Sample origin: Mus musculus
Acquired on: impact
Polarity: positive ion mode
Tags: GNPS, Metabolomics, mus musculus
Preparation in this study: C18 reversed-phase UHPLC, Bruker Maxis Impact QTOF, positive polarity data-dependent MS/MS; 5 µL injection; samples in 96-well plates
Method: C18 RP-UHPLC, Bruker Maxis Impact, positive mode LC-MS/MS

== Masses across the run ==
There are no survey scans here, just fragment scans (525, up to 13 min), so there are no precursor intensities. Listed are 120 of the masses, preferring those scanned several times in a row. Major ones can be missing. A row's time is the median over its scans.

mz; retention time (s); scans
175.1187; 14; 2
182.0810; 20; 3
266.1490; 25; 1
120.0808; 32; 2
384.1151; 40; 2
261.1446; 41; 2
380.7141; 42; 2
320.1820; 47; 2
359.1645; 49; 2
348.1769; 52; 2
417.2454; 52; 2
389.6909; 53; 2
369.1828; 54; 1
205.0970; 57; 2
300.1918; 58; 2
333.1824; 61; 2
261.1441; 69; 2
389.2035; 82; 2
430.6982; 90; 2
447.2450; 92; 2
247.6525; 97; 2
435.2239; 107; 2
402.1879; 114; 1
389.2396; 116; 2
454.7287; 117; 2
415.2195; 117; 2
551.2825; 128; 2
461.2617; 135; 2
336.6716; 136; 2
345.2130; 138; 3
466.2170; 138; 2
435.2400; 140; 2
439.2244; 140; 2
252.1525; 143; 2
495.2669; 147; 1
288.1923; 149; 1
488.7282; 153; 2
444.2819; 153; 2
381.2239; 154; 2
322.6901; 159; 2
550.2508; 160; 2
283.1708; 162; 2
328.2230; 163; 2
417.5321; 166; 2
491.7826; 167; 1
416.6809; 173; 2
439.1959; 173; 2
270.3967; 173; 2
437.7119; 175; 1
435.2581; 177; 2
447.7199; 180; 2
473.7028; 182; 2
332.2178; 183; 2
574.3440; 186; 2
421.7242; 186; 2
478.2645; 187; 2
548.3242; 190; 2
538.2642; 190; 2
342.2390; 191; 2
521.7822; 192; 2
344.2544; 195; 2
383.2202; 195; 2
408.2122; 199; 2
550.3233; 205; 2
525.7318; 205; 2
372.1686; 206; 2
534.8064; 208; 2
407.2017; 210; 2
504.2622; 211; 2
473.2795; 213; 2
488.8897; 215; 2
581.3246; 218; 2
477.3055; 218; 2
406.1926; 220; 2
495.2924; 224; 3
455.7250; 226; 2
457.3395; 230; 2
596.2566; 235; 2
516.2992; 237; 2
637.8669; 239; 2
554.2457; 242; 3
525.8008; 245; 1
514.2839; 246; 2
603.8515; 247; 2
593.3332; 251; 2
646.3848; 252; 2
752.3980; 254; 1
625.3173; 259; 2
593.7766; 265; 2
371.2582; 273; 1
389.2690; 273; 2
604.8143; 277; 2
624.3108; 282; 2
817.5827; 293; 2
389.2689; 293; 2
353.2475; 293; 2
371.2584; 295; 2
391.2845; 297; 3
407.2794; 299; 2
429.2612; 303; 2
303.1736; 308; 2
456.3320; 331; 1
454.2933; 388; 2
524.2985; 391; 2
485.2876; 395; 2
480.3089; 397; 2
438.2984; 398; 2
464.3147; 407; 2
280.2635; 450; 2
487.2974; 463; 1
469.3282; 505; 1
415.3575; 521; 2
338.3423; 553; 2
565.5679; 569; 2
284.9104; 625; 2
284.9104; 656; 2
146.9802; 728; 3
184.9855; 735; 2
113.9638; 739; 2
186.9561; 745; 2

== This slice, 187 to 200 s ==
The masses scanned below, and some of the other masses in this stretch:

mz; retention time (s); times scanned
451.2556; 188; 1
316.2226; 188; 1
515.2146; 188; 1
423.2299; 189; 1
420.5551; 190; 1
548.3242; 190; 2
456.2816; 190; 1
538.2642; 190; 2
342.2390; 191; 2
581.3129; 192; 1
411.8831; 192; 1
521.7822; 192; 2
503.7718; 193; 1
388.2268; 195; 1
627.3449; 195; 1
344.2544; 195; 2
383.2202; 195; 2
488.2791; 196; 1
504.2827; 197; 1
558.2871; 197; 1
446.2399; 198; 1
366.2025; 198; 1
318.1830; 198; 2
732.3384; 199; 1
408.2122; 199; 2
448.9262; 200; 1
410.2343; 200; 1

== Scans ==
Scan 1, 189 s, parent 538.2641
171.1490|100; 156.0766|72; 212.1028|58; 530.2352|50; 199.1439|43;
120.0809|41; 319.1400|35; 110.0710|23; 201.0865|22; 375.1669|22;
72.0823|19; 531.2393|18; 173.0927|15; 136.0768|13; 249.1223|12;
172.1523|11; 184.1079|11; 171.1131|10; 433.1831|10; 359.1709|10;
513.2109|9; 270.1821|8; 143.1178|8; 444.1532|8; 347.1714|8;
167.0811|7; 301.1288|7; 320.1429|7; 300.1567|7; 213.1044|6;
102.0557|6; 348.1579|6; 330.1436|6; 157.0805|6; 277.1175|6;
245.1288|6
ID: By mass alone: 171.1490 C9H19N2O+, 171.1131 C8H15N2O2+, 167.0811 C8H11N2O2+, 156.0766 C6H10N3O2+, 143.1178 C7H15N2O+, 110.0710 C5H8N3+. Commonly read as 110.0710 (histidine immonium), though other structures fit.

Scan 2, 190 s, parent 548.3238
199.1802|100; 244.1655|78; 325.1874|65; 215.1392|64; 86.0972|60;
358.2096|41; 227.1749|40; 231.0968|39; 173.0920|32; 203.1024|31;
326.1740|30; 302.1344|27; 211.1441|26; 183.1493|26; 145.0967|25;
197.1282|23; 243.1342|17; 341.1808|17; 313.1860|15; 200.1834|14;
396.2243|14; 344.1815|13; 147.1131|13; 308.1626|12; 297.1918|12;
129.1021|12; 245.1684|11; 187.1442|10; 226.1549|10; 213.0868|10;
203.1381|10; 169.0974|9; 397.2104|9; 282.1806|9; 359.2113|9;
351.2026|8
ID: By mass alone: 173.0920 C7H13N2O3+, 169.0974 C8H13N2O2+, 147.1131 C6H15N2O2+, 145.0967 C6H13N2O2+.

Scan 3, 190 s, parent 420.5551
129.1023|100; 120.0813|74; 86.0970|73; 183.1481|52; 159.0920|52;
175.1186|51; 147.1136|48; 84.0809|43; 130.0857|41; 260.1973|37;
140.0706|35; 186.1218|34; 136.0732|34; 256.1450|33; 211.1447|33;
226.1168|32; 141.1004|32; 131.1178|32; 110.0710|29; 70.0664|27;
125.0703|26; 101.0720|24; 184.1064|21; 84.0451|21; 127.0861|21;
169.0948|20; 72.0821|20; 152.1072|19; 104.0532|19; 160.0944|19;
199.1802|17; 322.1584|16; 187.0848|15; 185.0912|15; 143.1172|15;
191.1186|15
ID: By mass alone: 159.0920 C10H11N2+, 152.1072 C9H14NO+, 140.0706 C7H10NO2+, 131.1178 C6H15N2O+, 130.0857 C6H12NO2+, 127.0861 C6H11N2O+, 110.0710 C5H8N3+, 84.0809 C5H10N+. Commonly read as 159.0920 (tryptophan immonium), 110.0710 (histidine immonium), 84.0809 (lysine or pipecolate immonium), though other structures fit.

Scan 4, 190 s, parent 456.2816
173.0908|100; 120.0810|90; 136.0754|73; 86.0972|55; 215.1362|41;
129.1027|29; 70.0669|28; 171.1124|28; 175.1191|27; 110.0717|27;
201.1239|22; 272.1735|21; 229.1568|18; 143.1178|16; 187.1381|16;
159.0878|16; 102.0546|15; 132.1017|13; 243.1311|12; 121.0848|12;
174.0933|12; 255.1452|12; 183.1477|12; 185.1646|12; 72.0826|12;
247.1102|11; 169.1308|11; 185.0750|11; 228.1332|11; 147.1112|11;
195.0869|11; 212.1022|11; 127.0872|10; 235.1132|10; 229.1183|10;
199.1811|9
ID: Likely formula C21H37N5O6 ([M+H]+, ion C21H38N5O6+). This scan alone may not settle the call. Confidence 0.92.
Fragment ions: m/z 255.1452 C11H19N4O3+; m/z 247.1102 C16H13N3+•; m/z 229.1568 C14H19N3+•; m/z 229.1183 C10H17N2O4+; m/z 228.1332 C10H18N3O3+; m/z 212.1022 C9H14N3O3+; m/z 201.1239 C9H17N2O3+; m/z 199.1811 C11H23N2O+; m/z 185.1646 C10H21N2O+; m/z 175.1191 C6H15N4O2+; m/z 171.1124 C8H15N2O2+; m/z 159.0878 C5H11N4O2+; m/z 143.1178 C7H15N2O+; m/z 132.1017 C6H14NO2+; m/z 127.0872 C6H11N2O+; m/z 110.0717 C5H8N3+; m/z 102.0546 C4H8NO2+; m/z 86.0972 C5H12N+

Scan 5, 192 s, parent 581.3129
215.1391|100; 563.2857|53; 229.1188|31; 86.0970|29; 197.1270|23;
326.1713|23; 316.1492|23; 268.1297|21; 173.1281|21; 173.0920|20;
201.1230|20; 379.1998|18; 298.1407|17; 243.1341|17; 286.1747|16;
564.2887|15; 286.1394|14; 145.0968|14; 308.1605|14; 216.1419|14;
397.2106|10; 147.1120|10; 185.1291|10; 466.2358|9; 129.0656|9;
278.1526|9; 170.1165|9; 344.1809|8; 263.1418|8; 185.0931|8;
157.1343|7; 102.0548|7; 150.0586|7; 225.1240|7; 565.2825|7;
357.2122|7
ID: By mass alone: 173.1281 C8H17N2O2+, 173.0920 C7H13N2O3+, 145.0968 C6H13N2O2+, 129.0656 C5H9N2O2+, 102.0548 C4H8NO2+.

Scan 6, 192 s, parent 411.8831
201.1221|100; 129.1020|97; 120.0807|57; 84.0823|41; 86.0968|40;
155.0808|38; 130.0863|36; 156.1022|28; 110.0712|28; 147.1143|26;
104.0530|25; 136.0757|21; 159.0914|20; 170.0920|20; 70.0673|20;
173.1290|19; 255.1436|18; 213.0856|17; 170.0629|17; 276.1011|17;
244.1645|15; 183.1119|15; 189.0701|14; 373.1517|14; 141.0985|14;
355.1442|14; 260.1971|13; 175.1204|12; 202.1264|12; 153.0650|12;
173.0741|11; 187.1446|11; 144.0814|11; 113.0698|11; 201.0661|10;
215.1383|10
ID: By mass alone: 170.0920 C7H12N3O2+, 159.0914 C10H11N2+, 156.1022 C8H14NO2+, 130.0863 C6H12NO2+, 110.0712 C5H8N3+, 86.0968 C5H12N+. Commonly read as 159.0914 (tryptophan immonium), 110.0712 (histidine immonium), 86.0968 (leucine or isoleucine immonium), though other structures fit.

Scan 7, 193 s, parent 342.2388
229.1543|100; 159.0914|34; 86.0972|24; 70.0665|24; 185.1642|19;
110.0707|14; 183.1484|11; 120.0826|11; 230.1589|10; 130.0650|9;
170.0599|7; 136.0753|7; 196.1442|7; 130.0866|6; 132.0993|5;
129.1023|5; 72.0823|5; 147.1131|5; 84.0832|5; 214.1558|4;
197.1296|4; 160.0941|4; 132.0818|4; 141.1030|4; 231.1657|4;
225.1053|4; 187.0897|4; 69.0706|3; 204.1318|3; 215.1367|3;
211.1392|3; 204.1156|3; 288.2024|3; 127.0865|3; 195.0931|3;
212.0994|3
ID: Likely formula C17H31N3O4 ([M+H]+, ion C17H32N3O4+). This scan alone may not settle the call. Confidence 0.92.
Fragment ions: m/z 229.1543 C11H21N2O3+; m/z 196.1442 C10H18N3O+; m/z 185.1642 C10H21N2O+; m/z 183.1484 C10H19N2O+; m/z 170.0599 C11H8NO+; m/z 159.0914 C10H11N2+; m/z 147.1131 C6H15N2O2+; m/z 130.0866 C6H12NO2+; m/z 130.0650 C9H8N+; m/z 110.0707 C5H8N3+; m/z 86.0972 C5H12N+

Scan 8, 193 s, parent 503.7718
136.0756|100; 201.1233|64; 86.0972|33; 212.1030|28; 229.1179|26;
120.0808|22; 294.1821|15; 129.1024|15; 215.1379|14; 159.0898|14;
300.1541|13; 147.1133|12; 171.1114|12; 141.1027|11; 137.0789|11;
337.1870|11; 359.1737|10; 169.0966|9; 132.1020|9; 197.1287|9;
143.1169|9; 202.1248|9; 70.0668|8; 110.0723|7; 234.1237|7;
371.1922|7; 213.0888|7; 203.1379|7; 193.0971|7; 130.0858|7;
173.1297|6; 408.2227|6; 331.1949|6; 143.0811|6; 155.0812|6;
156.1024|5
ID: By mass alone: 169.0966 C8H13N2O2+, 155.0812 C7H11N2O2+, 143.0811 C6H11N2O2+, 132.1020 C6H14NO2+, 130.0858 C6H12NO2+.

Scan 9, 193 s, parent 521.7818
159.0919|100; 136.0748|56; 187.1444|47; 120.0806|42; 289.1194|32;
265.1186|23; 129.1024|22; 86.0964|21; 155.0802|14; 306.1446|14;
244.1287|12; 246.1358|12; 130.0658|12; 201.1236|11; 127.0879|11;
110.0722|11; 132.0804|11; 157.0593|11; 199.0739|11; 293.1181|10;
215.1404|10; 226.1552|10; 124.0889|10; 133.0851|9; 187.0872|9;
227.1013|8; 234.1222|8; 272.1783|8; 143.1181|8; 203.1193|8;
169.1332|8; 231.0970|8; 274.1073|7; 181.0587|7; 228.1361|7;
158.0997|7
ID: By mass alone: 169.1332 C9H17N2O+, 159.0919 C10H11N2+, 143.1181 C7H15N2O+, 132.0804 C9H10N+, 86.0964 C5H12N+. Commonly read as 159.0919 (tryptophan immonium), 86.0964 (leucine or isoleucine immonium), though other structures fit.

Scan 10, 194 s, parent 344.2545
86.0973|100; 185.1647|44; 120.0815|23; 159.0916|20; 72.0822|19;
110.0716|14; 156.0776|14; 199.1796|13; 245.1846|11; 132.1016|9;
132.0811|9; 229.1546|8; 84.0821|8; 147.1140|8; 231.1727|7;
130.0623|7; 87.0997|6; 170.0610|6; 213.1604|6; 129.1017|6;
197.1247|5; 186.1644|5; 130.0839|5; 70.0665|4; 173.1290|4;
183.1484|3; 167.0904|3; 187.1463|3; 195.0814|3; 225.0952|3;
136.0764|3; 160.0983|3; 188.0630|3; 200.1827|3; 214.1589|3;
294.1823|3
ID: [M+H]+ of C17H33N3O4; a weak lead is Leu-Ile-Val, CCC(C)C(NC(=O)C(N)CC(C)C)C(=O)NC(C(=O)O)C(C)C or something close to it. Confidence 0.51.
Fragment ions: m/z 229.1546 C11H21N2O3+; m/z 213.1604 C11H21N2O2+; m/z 199.1796 C11H23N2O+; m/z 185.1647 C10H21N2O+; m/z 173.1290 C8H17N2O2+; m/z 159.0916 C10H11N2+; m/z 132.1016 C6H14NO2+; m/z 132.0811 C9H10N+; m/z 110.0716 C5H8N3+; m/z 86.0973 C5H12N+

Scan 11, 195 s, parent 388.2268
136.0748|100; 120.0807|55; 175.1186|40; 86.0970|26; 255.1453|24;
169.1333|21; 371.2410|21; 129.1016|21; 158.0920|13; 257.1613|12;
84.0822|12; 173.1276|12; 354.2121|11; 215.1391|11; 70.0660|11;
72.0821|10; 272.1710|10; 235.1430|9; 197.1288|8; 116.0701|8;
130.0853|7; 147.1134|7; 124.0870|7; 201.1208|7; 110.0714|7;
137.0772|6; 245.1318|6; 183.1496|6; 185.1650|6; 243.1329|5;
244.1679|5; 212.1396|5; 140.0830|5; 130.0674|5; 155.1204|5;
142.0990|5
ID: By mass alone: 169.1333 C9H17N2O+, 158.0920 C6H12N3O2+, 124.0870 C6H10N3+, 116.0701 C5H10NO2+, 110.0714 C5H8N3+.

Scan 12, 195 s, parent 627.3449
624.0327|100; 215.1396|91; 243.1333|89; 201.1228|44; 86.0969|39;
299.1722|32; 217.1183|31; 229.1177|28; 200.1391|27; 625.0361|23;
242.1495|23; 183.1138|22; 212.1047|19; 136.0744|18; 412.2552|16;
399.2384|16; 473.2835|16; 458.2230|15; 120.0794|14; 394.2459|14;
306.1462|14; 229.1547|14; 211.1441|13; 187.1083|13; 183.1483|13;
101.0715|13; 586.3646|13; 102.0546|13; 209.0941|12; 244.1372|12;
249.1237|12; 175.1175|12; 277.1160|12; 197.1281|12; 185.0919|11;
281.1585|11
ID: By mass alone: 102.0546 C4H8NO2+, 86.0969 C5H12N+. Commonly read as 86.0969 (leucine or isoleucine immonium), though other structures fit.

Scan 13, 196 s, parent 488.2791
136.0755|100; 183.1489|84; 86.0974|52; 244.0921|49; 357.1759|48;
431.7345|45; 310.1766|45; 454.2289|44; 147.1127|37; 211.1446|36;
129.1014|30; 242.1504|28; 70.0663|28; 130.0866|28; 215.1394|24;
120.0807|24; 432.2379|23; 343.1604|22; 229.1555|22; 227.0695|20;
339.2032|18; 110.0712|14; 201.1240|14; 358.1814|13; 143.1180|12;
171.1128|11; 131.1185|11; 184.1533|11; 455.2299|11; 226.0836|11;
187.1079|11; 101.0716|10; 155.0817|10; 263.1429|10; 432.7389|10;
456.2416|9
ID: By mass alone: 171.1128 C8H15N2O2+, 155.0817 C7H11N2O2+, 147.1127 C6H15N2O2+, 143.1180 C7H15N2O+, 130.0866 C6H12NO2+, 110.0712 C5H8N3+.

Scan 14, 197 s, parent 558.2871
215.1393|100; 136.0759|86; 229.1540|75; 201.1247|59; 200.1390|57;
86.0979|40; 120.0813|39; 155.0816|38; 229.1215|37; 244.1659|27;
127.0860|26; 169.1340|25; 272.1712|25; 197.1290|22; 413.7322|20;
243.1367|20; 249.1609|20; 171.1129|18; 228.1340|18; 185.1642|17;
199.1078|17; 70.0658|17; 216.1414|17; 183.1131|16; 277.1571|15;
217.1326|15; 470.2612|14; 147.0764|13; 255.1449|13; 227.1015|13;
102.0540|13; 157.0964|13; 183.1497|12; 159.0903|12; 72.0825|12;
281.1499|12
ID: By mass alone: 171.1129 C8H15N2O2+, 155.0816 C7H11N2O2+, 147.0764 C5H11N2O3+, 127.0860 C6H11N2O+.

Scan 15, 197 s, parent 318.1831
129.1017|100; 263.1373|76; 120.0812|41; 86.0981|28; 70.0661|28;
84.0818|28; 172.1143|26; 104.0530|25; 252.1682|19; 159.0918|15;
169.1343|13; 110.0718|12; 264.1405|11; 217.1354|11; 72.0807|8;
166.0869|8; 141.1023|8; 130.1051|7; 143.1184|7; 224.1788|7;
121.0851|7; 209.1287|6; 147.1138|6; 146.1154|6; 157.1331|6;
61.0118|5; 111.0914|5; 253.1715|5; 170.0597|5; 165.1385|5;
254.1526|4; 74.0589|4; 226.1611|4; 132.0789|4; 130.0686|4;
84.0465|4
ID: By mass alone: 159.0918 C10H11N2+, 157.1331 C8H17N2O+, 141.1023 C7H13N2O+, 111.0914 C6H11N2+, 72.0807 C4H10N+. Commonly read as 159.0918 (tryptophan immonium), though other structures fit.

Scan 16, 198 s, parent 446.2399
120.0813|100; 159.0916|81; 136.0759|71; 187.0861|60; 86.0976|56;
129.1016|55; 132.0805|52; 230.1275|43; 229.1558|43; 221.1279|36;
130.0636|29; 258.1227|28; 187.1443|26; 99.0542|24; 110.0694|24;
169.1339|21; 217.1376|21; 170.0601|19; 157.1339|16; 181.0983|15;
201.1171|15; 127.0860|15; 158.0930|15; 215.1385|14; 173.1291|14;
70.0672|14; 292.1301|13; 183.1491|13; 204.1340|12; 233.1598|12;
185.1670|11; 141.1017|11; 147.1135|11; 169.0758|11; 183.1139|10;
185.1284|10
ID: By mass alone: 169.1339 C9H17N2O+, 159.0916 C10H11N2+, 157.1339 C8H17N2O+, 141.1017 C7H13N2O+, 132.0805 C9H10N+, 127.0860 C6H11N2O+. Commonly read as 159.0916 (tryptophan immonium), though other structures fit.

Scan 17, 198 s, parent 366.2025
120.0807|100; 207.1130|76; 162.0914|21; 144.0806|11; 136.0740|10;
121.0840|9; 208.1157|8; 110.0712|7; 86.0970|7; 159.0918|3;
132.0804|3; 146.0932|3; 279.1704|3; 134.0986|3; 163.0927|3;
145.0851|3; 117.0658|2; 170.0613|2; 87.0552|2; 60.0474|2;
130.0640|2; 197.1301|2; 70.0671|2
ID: Likely formula C18H27N3O5 ([M+H]+, ion C18H28N3O5+). Confidence 0.99. Class: Polypeptides.
Fragment ions: m/z 207.1130 C11H15N2O2+; m/z 162.0914 C10H12NO+; m/z 144.0806 C10H10N+; m/z 110.0712 C5H8N3+; m/z 86.0970 C5H12N+
Structure candidates for C18H27N3O5 [M+H]+, most likely first: Ser-Phe-Leu, CC(C)CC(NC(=O)C(Cc1ccccc1)NC(=O)C(N)CO)C(=O)O: 0.23; Ser-Phe-Ile, CCC(C)C(NC(=O)C(Cc1ccccc1)NC(=O)C(N)CO)C(=O)O: 0.15; other: 0.62

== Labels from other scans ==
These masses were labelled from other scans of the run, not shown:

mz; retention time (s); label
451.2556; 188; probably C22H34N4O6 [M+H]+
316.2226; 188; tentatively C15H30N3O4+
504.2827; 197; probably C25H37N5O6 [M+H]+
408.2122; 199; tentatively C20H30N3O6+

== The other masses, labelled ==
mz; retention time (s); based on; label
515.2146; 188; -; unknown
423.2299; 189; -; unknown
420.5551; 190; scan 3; unknown
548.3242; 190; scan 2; unknown
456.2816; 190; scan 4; probably C21H37N5O6 [M+H]+
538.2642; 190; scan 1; unknown
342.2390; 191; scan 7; probably C17H31N3O4 [M+H]+
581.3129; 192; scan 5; unknown
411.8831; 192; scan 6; unknown
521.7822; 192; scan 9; unknown
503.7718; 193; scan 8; unknown
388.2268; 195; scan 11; unknown
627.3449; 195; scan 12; unknown
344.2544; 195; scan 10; tentatively Leu-Ile-Val or an isomer, C17H33N3O4 [M+H]+
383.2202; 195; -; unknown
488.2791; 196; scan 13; unknown
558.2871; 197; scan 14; unknown
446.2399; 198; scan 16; unknown
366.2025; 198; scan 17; probably C18H27N3O5 [M+H]+
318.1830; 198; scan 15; unknown
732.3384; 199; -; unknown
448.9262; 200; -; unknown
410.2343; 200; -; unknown